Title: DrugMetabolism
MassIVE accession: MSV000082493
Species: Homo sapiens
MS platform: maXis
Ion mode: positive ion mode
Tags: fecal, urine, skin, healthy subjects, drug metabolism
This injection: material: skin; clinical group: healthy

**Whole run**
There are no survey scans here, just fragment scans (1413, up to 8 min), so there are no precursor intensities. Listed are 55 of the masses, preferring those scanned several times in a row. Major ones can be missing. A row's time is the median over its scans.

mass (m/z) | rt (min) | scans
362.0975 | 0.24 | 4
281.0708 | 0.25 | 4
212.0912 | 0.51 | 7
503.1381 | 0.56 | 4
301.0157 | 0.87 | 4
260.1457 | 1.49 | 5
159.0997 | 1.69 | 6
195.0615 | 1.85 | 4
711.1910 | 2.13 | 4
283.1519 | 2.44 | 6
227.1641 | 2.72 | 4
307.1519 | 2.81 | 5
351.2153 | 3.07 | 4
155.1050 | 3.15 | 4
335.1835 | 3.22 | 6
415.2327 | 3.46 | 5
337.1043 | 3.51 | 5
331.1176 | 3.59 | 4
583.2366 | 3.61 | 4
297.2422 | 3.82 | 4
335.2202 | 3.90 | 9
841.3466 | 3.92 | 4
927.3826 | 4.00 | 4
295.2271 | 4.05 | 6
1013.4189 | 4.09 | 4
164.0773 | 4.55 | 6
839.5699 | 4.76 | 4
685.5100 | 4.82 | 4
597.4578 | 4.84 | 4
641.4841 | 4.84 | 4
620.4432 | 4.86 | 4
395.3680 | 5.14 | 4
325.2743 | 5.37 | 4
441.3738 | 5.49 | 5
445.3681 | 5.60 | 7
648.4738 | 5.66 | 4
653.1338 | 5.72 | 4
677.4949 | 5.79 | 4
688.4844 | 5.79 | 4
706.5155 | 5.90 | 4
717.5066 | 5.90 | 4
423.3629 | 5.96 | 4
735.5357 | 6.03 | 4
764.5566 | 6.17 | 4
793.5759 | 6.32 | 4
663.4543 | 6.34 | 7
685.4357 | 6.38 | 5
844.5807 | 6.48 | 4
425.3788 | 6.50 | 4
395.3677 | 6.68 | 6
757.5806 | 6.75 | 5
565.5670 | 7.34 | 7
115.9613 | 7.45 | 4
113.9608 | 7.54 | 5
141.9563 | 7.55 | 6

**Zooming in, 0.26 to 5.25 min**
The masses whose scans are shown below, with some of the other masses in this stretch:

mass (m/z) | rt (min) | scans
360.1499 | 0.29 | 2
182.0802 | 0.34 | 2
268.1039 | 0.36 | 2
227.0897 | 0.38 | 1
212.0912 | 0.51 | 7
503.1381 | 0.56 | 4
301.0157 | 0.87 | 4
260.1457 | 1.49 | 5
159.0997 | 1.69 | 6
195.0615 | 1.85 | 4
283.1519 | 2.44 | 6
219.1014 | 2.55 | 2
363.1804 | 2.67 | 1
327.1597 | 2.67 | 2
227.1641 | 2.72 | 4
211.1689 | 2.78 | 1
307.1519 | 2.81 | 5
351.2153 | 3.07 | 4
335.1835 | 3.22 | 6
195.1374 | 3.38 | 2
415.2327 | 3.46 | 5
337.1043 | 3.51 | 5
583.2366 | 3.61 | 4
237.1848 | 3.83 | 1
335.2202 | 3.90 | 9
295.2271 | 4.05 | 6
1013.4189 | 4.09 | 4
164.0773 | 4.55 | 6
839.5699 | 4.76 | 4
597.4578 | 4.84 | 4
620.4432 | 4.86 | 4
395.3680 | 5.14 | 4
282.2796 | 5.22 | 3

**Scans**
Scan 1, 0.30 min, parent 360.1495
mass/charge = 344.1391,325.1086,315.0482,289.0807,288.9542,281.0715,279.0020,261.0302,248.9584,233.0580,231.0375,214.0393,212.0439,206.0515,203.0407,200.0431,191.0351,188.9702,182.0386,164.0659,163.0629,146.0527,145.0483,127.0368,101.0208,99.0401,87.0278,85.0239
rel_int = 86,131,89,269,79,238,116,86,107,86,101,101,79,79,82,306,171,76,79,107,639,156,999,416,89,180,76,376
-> The ion is C12H26NO11+.
Peak formulas, by exact mass: 127.0368 C6H7O3+ | 145.0483 C6H9O4+ | 325.1086 C12H21O10+ (H2O + NH3 lost)

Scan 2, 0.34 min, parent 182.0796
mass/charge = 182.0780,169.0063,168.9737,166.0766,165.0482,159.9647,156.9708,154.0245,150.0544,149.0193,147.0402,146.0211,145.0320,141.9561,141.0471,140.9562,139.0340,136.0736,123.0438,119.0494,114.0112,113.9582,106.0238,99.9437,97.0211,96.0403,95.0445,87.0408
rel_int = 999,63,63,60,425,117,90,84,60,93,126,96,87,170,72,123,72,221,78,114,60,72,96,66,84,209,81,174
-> Losses from the precursor: CH2O2 to 136.0736.

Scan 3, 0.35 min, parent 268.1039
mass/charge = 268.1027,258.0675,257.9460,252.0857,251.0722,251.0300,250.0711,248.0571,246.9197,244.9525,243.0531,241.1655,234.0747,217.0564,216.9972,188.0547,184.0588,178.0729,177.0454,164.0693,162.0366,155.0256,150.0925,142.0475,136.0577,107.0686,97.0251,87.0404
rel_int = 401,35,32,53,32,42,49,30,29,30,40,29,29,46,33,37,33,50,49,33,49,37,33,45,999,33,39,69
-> Tentative composition C10H14N5O4+.

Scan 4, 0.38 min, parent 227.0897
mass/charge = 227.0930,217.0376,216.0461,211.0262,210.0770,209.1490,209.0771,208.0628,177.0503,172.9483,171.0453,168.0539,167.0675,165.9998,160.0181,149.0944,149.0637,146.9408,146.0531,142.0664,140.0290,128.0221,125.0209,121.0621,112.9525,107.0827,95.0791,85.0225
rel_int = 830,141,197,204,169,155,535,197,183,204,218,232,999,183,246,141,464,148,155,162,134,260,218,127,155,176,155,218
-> Tentative composition C11H15O5+. A better scan would help confirm this. Much of the strong signal is not assigned to this ion.

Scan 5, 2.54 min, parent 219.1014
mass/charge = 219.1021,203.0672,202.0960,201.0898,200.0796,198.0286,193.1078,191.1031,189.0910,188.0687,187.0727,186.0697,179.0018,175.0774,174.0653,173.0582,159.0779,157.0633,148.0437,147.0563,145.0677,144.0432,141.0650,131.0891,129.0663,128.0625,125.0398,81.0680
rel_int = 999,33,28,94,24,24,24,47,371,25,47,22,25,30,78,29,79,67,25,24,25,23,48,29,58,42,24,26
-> The ion is C13H15O3+.
Peak formulas, by exact mass: 81.0680 C6H9+ (C7H6O3 lost) | 157.0633 C11H9O+ (C2H6O2 lost) | 173.0582 C11H9O2+ (C2H6O lost) | 187.0727 C12H11O2+ (CH4O lost) | 189.0910 C12H13O2+ (CH2O lost) | 201.0898 C13H13O2+ (H2O lost) | 203.0672 C12H11O3+ (CH4 lost) | 219.1021 C13H15O3+ (precursor)

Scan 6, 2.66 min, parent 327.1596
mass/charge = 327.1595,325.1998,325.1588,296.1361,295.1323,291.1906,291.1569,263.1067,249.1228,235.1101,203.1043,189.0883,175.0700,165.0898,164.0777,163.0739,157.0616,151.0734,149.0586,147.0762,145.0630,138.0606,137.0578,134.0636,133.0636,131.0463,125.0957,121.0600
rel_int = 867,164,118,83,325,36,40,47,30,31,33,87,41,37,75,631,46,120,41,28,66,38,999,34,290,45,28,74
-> The ion is C20H23O4+. May be an in-source fragment.
Peak formulas, by exact mass: 133.0636 C9H9O+ (C11H14O3 lost) | 137.0578 C8H9O2+ (C12H14O2 lost) | 145.0630 C10H9O+ (C10H14O3 lost) | 149.0586 C9H9O2+ (C11H14O2 lost) | 151.0734 C9H11O2+ (C11H12O2 lost) | 163.0739 C10H11O2+ (C10H12O2 lost) | 189.0883 C12H13O2+ (C8H10O2 lost) | 263.1067 C18H15O2+ | 295.1323 C19H19O3+ (CH4O lost) | 327.1595 C20H23O4+ (precursor)

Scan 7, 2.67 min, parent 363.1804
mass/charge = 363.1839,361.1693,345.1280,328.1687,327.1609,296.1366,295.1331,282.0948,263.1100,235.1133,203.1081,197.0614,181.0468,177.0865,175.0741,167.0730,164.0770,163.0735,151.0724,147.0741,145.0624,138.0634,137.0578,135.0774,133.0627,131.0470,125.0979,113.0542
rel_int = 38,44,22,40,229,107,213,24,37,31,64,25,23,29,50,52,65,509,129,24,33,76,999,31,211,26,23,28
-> [M+H]+ of C20H26O6, probably Secoisolariciresinol, COc1cc(CC(CO)C(CO)Cc2ccc(O)c(OC)c2)ccc1O.
Peak formulas, by exact mass: 133.0627 C9H9O+ | 137.0578 C8H9O2+ (piece *Cc1ccc(O)c(OC)c1) | 163.0735 C10H11O2+ | 175.0741 C11H11O2+ (C9H16O4 lost) | 295.1331 C19H19O3+ | 327.1609 C20H23O4+ (2 H2O lost)
Possible structures for C20H26O6 [M+H]+ (probability): Secoisolariciresinol, COc1cc(CC(CO)C(CO)Cc2ccc(O)c(OC)c2)ccc1O (0.88) | something else (0.12)

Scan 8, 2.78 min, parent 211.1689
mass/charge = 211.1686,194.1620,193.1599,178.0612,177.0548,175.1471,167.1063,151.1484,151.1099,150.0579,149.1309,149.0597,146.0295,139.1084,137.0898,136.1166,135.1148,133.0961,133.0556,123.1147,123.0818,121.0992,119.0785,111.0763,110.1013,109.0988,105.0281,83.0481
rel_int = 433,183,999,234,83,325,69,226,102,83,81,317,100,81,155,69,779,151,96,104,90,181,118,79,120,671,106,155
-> The ion is C13H23O2+. May be an in-source fragment.
Peak formulas, by exact mass: 83.0481 C5H7O+ (C8H16O lost) | 121.0992 C9H13+ (C4H10O2 lost) | 123.1147 C9H15+ (C4H8O2 lost) | 135.1148 C10H15+ (C3H8O2 lost) | 149.1309 C11H17+ (C2H6O2 lost) | 151.1099 C10H15O+ (C3H8O lost) | 151.1484 C11H19+ (C2H4O2 lost) | 167.1063 C10H15O2+ (C3H8 lost) | 175.1471 C13H19+ (2 H2O lost) | 193.1599 C13H21O+ (H2O lost) | 211.1686 C13H23O2+ (precursor)

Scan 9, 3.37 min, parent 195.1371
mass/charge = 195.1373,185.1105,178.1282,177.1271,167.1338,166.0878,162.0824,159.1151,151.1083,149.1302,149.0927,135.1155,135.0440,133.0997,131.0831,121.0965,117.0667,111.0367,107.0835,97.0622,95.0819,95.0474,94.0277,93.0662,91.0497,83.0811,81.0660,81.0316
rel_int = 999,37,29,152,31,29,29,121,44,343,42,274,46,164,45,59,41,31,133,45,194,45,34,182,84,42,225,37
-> The ion is C12H19O2+.
Peak formulas, by exact mass: 81.0316 C5H5O+ (C7H14O lost) | 95.0474 C6H7O+ (C6H12O lost) | 107.0835 C8H11+ (C4H8O2 lost) | 133.0997 C10H13+ (C2H6O2 lost) | 135.1155 C10H15+ (C2H4O2 lost) | 149.1302 C11H17+ (CH2O2 lost) | 159.1151 C12H15+ (2 H2O lost) | 177.1271 C12H17O+ (H2O lost) | 195.1373 C12H19O2+ (precursor)

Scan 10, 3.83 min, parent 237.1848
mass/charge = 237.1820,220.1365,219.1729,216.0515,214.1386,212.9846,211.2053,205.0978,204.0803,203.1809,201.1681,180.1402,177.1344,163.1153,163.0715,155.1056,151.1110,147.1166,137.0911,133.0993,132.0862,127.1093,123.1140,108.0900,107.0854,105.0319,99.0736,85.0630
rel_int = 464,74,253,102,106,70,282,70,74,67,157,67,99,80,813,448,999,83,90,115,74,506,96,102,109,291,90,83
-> The ion is C15H25O2+.
Peak formulas, by exact mass: 85.0630 C5H9O+ (C10H16O lost) | 105.0319 C7H5O+ | 107.0854 C8H11+ (C7H14O2 lost) | 133.0993 C10H13+ (C5H12O2 lost) | 147.1166 C11H15+ (C4H10O2 lost) | 151.1110 C10H15O+ (C5H10O lost) | 155.1056 C9H15O2+ (C6H10 lost) | 219.1729 C15H23O+ (H2O lost) | 237.1820 C15H25O2+ (precursor)

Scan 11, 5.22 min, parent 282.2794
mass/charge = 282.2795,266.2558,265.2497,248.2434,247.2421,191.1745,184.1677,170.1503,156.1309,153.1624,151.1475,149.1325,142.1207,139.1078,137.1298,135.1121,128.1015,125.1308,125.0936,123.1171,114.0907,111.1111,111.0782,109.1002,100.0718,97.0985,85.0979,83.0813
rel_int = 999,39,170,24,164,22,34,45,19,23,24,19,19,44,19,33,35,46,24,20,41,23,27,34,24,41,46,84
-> Lipid FA 18:1 amide (C18H35NO, [M+H]+); chains and positions are not fixed.
Peak formulas, by exact mass: 109.1002 C8H13+ (C10H23NO lost) | 114.0907 C6H12NO+ (C12H24 lost) | 123.1171 C9H15+ (C9H21NO lost) | 125.1308 C9H17+ (C9H19NO lost) | 142.1207 C8H16NO+ (C10H20 lost) | 149.1325 C11H17+ | 151.1475 C11H19+ (C7H17NO lost) | 153.1624 C11H21+ (C7H15NO lost) | 184.1677 C11H22NO+ (C7H14 lost) | 247.2421 C18H31+ (H2O + NH3 lost) | 265.2497 C18H33O+ (NH3 lost) | 282.2795 C18H36NO+ (precursor)

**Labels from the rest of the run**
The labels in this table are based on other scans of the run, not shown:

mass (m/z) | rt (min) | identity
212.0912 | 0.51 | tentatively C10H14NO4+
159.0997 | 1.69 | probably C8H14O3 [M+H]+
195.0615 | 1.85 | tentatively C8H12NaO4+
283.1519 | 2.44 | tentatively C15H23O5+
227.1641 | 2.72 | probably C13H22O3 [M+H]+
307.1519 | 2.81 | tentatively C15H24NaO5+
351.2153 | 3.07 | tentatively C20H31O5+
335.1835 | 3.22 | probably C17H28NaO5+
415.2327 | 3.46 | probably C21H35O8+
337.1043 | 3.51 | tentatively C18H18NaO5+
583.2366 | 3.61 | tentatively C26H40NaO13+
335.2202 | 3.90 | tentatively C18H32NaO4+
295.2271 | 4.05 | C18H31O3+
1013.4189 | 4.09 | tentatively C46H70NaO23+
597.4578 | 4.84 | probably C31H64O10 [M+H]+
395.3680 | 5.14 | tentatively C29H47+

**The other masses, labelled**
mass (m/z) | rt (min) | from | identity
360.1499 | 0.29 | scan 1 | C12H26NO11+
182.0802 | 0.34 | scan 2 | unassigned
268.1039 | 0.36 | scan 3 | tentatively C10H14N5O4+
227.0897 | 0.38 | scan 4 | tentatively C11H15O5+ (the spectrum may be mixed)
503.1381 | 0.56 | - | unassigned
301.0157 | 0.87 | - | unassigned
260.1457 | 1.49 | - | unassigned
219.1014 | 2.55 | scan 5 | C13H15O3+
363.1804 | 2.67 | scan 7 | likely Secoisolariciresinol, C20H26O6 [M+H]+
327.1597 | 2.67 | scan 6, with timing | probably [M+H-2H2O]+ of the molecule that gives 363.1804 (likely Secoisolariciresinol)
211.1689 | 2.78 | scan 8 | C13H23O2+
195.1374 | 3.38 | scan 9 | C12H19O2+
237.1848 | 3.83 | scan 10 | C15H25O2+
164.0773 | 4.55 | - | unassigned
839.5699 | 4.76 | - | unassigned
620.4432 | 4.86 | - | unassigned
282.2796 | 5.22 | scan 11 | FA 18:1 amide, C18H35NO [M+H]+, usually a lab contaminant

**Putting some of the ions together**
- At 2.67 min, 2 masses probably come from one molecule, likely Secoisolariciresinol (C20H26O6): 363.1804 [M+H]+ and 327.1597 [M+H-2H2O]+.